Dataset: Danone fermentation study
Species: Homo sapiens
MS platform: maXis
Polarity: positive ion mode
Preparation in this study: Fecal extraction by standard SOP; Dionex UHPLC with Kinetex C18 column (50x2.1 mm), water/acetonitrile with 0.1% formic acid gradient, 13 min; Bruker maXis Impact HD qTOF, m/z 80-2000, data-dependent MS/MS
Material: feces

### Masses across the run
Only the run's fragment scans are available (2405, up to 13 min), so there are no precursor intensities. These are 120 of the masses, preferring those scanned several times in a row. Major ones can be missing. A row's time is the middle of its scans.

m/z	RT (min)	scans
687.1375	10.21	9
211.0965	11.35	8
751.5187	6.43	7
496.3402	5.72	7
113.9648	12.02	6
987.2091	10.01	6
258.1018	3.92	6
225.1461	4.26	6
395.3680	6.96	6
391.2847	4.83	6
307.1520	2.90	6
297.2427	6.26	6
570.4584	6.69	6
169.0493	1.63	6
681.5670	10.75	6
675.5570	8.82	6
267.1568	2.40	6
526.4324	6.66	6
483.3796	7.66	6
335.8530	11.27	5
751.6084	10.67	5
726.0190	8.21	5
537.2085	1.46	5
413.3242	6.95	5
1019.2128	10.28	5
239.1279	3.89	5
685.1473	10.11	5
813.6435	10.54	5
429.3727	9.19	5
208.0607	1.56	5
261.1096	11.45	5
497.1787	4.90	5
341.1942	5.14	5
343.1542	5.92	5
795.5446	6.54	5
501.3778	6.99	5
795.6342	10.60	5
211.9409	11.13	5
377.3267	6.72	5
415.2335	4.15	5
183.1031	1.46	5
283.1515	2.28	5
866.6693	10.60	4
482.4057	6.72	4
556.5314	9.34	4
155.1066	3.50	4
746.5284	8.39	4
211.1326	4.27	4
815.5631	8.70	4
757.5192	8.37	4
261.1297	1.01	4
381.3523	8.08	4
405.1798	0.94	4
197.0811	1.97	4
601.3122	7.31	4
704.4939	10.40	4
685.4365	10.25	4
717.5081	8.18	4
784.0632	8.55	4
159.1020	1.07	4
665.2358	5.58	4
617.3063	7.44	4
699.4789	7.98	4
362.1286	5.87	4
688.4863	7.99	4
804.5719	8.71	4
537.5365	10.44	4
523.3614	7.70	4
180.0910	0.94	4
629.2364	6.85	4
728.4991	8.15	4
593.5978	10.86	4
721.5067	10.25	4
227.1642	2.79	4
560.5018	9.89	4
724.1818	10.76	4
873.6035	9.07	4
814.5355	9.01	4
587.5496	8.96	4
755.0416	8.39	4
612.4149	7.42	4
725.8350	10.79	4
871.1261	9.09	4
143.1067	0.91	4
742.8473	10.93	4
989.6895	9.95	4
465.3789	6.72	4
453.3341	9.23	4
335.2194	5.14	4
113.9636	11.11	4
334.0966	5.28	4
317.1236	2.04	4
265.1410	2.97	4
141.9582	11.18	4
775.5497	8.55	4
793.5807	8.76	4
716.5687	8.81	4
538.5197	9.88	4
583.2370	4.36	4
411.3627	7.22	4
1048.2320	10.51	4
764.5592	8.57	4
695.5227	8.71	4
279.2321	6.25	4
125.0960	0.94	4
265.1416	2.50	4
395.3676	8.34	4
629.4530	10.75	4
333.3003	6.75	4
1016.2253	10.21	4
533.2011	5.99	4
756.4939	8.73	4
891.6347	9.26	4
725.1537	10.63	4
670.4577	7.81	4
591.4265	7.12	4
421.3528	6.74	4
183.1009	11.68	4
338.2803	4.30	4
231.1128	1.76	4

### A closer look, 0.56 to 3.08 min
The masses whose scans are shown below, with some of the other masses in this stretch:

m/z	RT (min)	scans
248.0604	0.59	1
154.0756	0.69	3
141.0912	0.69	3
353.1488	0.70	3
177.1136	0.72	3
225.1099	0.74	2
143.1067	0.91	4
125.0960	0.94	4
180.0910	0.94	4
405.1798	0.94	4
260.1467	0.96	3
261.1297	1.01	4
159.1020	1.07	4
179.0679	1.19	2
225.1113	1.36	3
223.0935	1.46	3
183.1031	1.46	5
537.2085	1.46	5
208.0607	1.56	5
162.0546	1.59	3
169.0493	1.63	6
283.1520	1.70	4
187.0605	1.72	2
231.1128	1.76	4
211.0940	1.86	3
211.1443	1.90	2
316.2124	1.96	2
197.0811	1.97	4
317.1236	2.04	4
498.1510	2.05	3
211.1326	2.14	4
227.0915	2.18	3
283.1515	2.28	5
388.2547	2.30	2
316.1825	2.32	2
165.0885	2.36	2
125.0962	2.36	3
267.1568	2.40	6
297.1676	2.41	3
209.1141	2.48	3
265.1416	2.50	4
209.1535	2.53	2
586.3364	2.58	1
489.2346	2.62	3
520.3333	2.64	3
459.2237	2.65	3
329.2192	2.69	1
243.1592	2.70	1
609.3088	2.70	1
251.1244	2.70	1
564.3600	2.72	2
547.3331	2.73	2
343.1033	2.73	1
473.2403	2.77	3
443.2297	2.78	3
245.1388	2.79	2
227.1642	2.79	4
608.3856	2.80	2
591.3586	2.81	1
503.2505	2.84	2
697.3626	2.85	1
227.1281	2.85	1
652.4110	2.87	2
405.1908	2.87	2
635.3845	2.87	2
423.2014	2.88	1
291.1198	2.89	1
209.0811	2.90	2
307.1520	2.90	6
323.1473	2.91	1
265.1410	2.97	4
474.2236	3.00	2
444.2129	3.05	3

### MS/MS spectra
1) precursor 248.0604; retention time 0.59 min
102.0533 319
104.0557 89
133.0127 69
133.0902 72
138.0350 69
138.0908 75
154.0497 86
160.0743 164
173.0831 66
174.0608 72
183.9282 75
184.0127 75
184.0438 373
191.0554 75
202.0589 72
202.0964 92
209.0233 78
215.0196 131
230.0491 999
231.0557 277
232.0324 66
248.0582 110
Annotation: C11H16Cl2NO+; most likely C11H15Cl2NO as [M+H]+. No structure assigned.

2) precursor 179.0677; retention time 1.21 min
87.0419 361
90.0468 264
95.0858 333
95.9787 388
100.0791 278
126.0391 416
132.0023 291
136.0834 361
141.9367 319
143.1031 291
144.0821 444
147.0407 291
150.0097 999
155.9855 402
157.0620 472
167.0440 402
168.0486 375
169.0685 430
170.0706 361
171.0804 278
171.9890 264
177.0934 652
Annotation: Mass differences fit CH4O to 147.0407. Small ions: 95.0858 C7H11+.

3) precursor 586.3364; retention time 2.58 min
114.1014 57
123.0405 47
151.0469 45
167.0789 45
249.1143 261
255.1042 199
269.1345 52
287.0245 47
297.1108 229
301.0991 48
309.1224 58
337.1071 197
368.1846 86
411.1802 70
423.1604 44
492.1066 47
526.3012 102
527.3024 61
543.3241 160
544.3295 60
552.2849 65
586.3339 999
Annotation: Unassigned.

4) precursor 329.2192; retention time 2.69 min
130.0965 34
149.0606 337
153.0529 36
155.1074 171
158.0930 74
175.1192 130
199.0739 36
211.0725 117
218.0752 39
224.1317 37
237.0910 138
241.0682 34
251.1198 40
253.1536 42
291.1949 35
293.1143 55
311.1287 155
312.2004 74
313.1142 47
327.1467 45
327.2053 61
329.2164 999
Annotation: Composition C15H29N4O4+; not identified further. This scan alone may not settle the call.

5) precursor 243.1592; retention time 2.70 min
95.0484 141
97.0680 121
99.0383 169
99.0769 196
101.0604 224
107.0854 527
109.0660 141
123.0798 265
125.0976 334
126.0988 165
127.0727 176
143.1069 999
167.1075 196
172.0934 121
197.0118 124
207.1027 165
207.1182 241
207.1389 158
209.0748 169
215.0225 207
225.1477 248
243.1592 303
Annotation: Tentative composition C13H23O4+.

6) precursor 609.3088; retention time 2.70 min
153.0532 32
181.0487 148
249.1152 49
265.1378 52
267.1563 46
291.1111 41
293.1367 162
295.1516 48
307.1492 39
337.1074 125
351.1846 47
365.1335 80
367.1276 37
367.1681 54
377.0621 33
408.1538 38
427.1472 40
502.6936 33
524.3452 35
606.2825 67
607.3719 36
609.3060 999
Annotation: Composition C26H50NaO14+; not identified further. This ion alone may not settle the call.

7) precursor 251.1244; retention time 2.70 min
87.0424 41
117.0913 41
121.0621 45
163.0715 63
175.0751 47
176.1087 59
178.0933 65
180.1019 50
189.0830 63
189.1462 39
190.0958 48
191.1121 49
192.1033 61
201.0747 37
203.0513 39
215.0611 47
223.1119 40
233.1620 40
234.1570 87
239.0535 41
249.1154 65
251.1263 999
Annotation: Tentative composition C12H20NaO4+. This scan alone may not settle the call.

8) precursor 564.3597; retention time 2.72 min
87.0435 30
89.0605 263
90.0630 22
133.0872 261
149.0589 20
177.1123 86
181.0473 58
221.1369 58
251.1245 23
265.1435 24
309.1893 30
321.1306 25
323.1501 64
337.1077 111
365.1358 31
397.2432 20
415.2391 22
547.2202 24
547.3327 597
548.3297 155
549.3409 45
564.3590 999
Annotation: Composition C24H54NO13+; not identified further. This scan alone may not settle the call. (p = 0.98).
Peaks:
  564.3590 C24H54NO13+ (precursor)
  548.3297 C23H50NO13+
  547.3327 C24H51O13+
  309.1893 C14H29O7+
  265.1435 C15H21O4+
  177.1123 C8H17O4+
  89.0605 C4H9O2+
  87.0435 C4H7O2+

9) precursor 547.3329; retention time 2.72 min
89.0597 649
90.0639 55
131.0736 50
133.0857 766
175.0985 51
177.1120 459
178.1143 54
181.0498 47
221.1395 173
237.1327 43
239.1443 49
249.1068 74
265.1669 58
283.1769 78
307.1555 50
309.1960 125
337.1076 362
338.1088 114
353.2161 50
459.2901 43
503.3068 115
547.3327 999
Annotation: Tentatively dodecaethylene glycol, OCCOCCOCCOCCOCCOCCOCCOCCOCCOCCOCCOCCO (C24H50O13, [M+H]+). (p = 0.68). Class: Organooxygen compounds.
Peaks:
  547.3327 C24H51O13+ (precursor)
  503.3068 C22H47O12+
  353.2161 C16H33O8+
  239.1443 C17H19O+
  237.1327 C10H21O6+
  221.1395 C10H21O5+
  181.0498 C9H9O4+
  177.1120 C8H17O4+
  133.0857 C6H13O3+
  89.0597 C4H9O2+
Chance of each structure for C24H50O13 [M+H]+:
  dodecaethylene glycol, OCCOCCOCCOCCOCCOCCOCCOCCOCCOCCOCCOCCO 0.68
  something else 0.32

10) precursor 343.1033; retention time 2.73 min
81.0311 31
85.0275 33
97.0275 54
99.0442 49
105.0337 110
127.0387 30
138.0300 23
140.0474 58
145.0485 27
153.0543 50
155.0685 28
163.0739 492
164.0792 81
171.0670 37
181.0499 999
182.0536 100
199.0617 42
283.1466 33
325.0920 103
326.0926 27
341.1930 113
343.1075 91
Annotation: Tentative composition C15H19O9+. This scan alone may not settle the call. (p = 0.81).
Peaks:
  325.0920 C15H17O8+
  181.0499 C9H9O4+
  153.0543 C8H9O3+
  105.0337 C7H5O+
  99.0442 C5H7O2+
  97.0275 C5H5O2+

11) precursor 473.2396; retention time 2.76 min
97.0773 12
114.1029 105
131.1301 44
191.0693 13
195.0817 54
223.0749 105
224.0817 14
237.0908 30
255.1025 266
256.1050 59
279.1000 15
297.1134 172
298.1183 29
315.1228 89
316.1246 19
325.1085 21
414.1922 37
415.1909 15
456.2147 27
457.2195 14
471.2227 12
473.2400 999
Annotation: Formula candidates: C24H33N4O6+, score 0.60. If right, neutral C24H32N4O6, [M+H]+. If C24H33N4O6+: assigned ions: 456.2147 C24H30N3O6+, 414.1922 C23H28NO6+, 325.1085 C19H17O5+, 315.1228 C18H19O5+, 297.1134 C18H17O4+, 255.1025 C16H15O3+, 237.0908 C16H13O2+, 224.0817 C13H10N3O+, 223.0749 C15H11O2+, 191.0693 C11H11O3+, 114.1029 C5H12N3+.

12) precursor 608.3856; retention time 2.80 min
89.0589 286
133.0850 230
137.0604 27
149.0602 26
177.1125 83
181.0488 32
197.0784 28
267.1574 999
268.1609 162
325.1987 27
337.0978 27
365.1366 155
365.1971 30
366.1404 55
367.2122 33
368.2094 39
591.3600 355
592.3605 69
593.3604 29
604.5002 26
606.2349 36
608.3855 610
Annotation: Composition C26H58NO14+; not identified further. This scan alone may not settle the call.

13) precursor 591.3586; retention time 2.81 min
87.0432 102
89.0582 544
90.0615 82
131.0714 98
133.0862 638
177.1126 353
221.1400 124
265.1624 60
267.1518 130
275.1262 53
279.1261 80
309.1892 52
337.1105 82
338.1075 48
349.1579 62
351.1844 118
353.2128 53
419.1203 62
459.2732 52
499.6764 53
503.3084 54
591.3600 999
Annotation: [M+H]+ of C26H54O14, probably HO-PEG13-OH, OCCOCCOCCOCCOCCOCCOCCOCCOCCOCCOCCOCCOCCO.

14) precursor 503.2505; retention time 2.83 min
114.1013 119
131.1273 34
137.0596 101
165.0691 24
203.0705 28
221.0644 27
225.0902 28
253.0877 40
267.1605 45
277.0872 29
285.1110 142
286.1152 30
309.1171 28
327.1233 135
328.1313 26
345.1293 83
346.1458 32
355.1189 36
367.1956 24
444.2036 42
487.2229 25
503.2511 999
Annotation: C25H35N4O7+; most likely C25H34N4O7 as [M+H]+. No structure assigned. (p = 0.71).
Peaks:
  503.2511 C25H35N4O7+ (precursor)
  444.2036 C24H30NO7+
  367.1956 C17H27N4O5+
  355.1189 C20H19O6+
  328.1313 C19H20O5+•
  327.1233 C19H19O5+
  253.0877 C19H11N+•
  225.0902 C15H13O2+
  203.0705 C12H11O3+
  165.0691 C13H9+
  137.0596 C8H9O2+

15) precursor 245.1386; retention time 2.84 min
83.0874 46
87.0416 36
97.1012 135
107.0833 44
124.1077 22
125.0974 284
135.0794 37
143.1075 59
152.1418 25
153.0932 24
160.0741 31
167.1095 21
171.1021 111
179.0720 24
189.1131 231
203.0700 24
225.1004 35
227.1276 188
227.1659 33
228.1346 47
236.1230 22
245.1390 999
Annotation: Composition C12H21O5+; not identified further. This scan alone may not settle the call. (p = 0.94).
Peaks:
  245.1390 C12H21O5+ (precursor)
  227.1276 C12H19O4+
  189.1131 C9H17O4+
  171.1021 C9H15O3+
  143.1075 C8H15O2+
  135.0794 C9H11O+
  97.1012 C7H13+

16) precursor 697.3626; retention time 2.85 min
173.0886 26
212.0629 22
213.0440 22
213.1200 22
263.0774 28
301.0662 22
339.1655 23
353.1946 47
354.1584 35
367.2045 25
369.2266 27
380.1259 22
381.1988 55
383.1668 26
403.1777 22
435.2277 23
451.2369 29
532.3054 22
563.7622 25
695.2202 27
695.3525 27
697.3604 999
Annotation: Composition C30H58NaO16+; not identified further. This ion alone may not settle the call.

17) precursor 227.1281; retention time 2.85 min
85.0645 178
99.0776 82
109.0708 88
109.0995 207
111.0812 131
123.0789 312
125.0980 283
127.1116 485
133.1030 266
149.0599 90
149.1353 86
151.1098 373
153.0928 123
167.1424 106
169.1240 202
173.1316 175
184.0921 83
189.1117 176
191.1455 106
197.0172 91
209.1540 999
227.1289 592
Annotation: Composition C12H19O4+; not identified further. This scan alone may not settle the call. Much of the strong signal is not assigned to this ion.

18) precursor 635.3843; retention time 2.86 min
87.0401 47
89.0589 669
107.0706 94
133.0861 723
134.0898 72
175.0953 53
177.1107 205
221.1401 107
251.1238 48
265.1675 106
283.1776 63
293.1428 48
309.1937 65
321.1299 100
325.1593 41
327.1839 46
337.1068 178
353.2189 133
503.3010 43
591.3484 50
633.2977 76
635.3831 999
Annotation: [M+H]+ of C28H58O15, probably HO-PEG14-OH, OCCOCCOCCOCCOCCOCCOCCOCCOCCOCCOCCOCCOCCOCCO. (p = 0.78). Class: Organooxygen compounds. This scan alone may not settle the call.
Peaks:
  635.3831 C28H59O15+ (precursor)
  325.1593 C24H21O+
  133.0861 C6H13O3+ (*CCOCCOCCO)
  107.0706 C4H11O3+ (*OCCOCCO)
  89.0589 C4H9O2+ (*CCOCCO)
Chance of each structure for C28H58O15 [M+H]+:
  HO-PEG14-OH, OCCOCCOCCOCCOCCOCCOCCOCCOCCOCCOCCOCCOCCOCCO 0.78
  COC(COCCO)COCC(COCC(COCC(COCC(COCC(COCCO)OC)OC)OC)OC)OC 0.03
  something else 0.19

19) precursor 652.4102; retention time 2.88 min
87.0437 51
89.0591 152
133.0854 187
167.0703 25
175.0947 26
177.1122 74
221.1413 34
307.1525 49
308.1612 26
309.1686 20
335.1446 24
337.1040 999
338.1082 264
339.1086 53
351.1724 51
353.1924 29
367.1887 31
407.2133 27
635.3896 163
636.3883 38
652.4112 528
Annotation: Appears at about the same time as scan 18, and together they fit one molecule, C28H58O15, as [M+H]+ there and [M+NH4]+ here. So this ion is probably C28H62NO15+.

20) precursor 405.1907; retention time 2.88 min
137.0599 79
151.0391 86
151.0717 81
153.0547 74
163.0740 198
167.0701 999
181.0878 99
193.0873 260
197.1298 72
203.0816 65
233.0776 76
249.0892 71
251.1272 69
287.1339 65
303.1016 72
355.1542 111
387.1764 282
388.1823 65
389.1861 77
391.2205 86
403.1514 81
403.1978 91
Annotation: C22H29O7+; most likely C22H28O7 as [M+H]+. No structure assigned. (p = 0.81).
Peaks:
  355.1542 C21H23O5+
  303.1016 C20H15O3+
  251.1272 C14H19O4+
  167.0701 C9H11O3+
  153.0547 C8H9O3+
  151.0391 C8H7O3+
  137.0599 C8H9O2+
Chance of each structure:
  COc1cc(C(O)C(C)C(C)Cc2cc(OC)c3c(c2)OCO3)cc(O)c1OC as [M+H]+ 0.04
  COc1cc(CCC(=O)c2c(O)cc(O)c(CCC(C)C)c2O)cc(OC)c1O as [M+H]+ 0.03
  5,5'-Dimethoxysecoisolariciresinol, COc1cc(CC(CO)C(CO)Cc2cc(OC)c(O)c(OC)c2)cc(OC)c1O as [M+H-H2O]+ 0.03
  something else 0.90

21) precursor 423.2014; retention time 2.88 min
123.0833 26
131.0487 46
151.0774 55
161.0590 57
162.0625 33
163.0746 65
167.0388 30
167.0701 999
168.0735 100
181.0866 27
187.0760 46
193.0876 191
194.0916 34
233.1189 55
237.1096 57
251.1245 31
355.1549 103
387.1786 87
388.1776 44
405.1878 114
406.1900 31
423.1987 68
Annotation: C22H31O8+; most likely C22H30O8 as [M+H]+. No structure assigned. This scan alone may not settle the call. (p = 0.76).
Peaks:
  423.1987 C22H31O8+ (precursor)
  387.1786 C22H27O6+
  355.1549 C21H23O5+
  187.0760 C12H11O2+
  167.0701 C9H11O3+
  163.0746 C10H11O2+
  161.0590 C10H9O2+
  131.0487 C9H7O+
Chance of each structure for C22H30O8 [M+H]+:
  5,5'-Dimethoxysecoisolariciresinol, COc1cc(CC(CO)C(CO)Cc2cc(OC)c(O)c(OC)c2)cc(OC)c1O 0.30
  COc1cc(O)c(C(O)C(C)C(CO)Cc2cc(O)c(OC)c(OC)c2)cc1OC (in silico) 0.03
  something else 0.67

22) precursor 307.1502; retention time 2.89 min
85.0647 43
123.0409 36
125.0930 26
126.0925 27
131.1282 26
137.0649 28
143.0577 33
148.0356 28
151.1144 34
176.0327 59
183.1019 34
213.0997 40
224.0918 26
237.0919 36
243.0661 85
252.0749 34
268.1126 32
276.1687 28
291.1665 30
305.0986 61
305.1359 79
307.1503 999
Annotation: Tentative composition C15H24NaO5+. This scan alone may not settle the call.

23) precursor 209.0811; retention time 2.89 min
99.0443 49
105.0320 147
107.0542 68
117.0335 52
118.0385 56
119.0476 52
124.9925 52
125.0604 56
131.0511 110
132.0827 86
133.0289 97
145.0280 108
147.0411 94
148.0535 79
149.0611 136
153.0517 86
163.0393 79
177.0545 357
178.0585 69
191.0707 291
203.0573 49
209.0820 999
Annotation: Composition C11H13O4+; not identified further.

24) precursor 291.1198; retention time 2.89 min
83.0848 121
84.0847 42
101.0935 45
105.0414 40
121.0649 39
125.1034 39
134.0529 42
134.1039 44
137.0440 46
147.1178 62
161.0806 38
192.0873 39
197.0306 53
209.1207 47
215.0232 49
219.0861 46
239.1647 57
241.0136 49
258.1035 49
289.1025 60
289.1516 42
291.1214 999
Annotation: Small ions: 121.0649 C8H9O+, 83.0848 C6H11+.

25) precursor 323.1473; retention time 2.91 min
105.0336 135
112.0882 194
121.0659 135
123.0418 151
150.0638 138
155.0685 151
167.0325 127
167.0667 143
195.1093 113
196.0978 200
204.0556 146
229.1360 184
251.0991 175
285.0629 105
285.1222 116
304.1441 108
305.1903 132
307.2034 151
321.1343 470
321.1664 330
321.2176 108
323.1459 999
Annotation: Tentative composition C15H24NaO6+. This scan alone may not settle the call.

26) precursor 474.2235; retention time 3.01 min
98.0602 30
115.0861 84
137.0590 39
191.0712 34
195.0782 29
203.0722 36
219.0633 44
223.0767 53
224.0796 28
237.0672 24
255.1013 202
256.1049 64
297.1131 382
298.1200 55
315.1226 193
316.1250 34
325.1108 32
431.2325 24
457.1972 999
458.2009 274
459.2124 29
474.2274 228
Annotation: Tentative composition C24H32N3O7+. (p = 0.81).
Peaks:
  474.2274 C24H32N3O7+ (precursor)
  457.1972 C24H29N2O7+
  315.1226 C18H19O5+
  297.1131 C18H17O4+
  255.1013 C16H15O3+
  115.0861 C5H11N2O+

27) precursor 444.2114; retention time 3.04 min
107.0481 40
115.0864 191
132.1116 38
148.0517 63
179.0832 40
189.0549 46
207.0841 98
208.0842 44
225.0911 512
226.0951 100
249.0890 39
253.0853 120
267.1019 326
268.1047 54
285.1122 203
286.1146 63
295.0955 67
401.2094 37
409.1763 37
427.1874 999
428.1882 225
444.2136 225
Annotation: Tentative composition C23H30N3O6+. (p = 0.84).
Peaks:
  444.2136 C23H30N3O6+ (precursor)
  427.1874 C23H27N2O6+
  295.0955 C18H15O4+
  285.1122 C17H17O4+
  267.1019 C17H15O3+
  253.0853 C16H13O3+
  225.0911 C15H13O2+
  189.0549 C11H9O3+
  115.0864 C5H11N2O+

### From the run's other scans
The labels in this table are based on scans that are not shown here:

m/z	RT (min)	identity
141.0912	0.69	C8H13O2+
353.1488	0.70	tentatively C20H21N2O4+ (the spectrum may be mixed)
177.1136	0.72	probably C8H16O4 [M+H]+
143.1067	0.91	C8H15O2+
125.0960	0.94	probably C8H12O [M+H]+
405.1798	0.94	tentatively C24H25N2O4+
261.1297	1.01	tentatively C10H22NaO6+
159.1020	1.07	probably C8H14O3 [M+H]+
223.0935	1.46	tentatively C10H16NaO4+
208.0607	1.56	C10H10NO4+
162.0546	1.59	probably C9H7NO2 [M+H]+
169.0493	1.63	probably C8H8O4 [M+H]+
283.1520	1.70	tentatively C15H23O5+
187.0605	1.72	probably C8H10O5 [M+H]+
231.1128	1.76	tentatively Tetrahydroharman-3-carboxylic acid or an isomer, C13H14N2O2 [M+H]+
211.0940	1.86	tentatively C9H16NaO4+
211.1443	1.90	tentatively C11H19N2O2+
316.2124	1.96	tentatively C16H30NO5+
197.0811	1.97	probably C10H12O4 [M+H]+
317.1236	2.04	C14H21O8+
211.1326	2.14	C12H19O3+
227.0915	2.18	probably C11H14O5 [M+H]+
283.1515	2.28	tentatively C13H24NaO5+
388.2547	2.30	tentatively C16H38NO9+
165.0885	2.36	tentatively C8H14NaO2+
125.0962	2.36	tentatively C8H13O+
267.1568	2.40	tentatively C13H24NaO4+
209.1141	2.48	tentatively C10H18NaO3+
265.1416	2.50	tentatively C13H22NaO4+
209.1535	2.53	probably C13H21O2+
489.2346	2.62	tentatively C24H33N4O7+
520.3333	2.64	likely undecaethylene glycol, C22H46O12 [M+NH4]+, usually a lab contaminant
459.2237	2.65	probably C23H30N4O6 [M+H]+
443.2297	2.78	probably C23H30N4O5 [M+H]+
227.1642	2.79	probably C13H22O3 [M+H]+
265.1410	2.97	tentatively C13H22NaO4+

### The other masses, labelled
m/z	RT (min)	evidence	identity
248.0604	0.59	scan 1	probably C11H15Cl2NO [M+H]+
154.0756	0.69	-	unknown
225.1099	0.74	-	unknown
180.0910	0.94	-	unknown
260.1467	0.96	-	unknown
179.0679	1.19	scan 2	unknown
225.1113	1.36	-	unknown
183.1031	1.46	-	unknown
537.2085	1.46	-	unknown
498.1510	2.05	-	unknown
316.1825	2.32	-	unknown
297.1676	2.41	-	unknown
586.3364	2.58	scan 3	unknown
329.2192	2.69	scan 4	probably C15H29N4O4+
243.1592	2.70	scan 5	tentatively C13H23O4+
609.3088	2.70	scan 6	probably C26H50NaO14+
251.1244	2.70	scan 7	tentatively C12H20NaO4+
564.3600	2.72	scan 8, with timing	probably [M+NH4]+ of the molecule that gives 547.3331 (tentatively dodecaethylene glycol), usually a lab contaminant
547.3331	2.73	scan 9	tentatively dodecaethylene glycol, C24H50O13 [M+H]+, usually a lab contaminant
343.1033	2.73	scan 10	tentatively C15H19O9+
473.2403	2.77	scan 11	unknown
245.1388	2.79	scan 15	probably C12H21O5+
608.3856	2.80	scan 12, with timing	probably [M+NH4]+ of the molecule that gives 591.3586 (likely HO-PEG13-OH), usually a lab contaminant
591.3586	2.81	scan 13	likely HO-PEG13-OH, C26H54O14 [M+H]+, usually a lab contaminant
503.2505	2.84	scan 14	probably C25H34N4O7 [M+H]+
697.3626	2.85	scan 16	probably C30H58NaO16+
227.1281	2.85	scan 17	probably C12H19O4+ (the spectrum may be mixed)
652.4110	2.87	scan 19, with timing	probably [M+NH4]+ of the molecule that gives 635.3845 (likely HO-PEG14-OH), usually a lab contaminant
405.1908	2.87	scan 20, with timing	probably [M+H-H2O]+ of the molecule that gives 423.2014 (C22H30O8)
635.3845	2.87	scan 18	likely HO-PEG14-OH, C28H58O15 [M+H]+, usually a lab contaminant
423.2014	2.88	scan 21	probably C22H30O8 [M+H]+
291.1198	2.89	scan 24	unknown
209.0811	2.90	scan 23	probably C11H13O4+
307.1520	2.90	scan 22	tentatively C15H24NaO5+
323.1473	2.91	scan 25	tentatively C15H24NaO6+
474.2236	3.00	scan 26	tentatively C24H32N3O7+
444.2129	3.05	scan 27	tentatively C23H30N3O6+

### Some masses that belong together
- At 2.73 min, 2 masses probably come from one molecule, tentatively dodecaethylene glycol (C24H50O13), usually a lab contaminant: 547.3331 [M+H]+ and 564.3600 [M+NH4]+.
- At 2.81 min, 2 masses probably come from one molecule, likely HO-PEG13-OH (C26H54O14), usually a lab contaminant: 591.3586 [M+H]+ and 608.3856 [M+NH4]+.
- At 2.87 min, 2 masses probably come from one molecule, likely HO-PEG14-OH (C28H58O15), usually a lab contaminant: 635.3845 [M+H]+ and 652.4110 [M+NH4]+.
- At 2.88 min, 2 masses probably come from one molecule, C22H30O8: 423.2014 [M+H]+ and 405.1908 [M+H-H2O]+.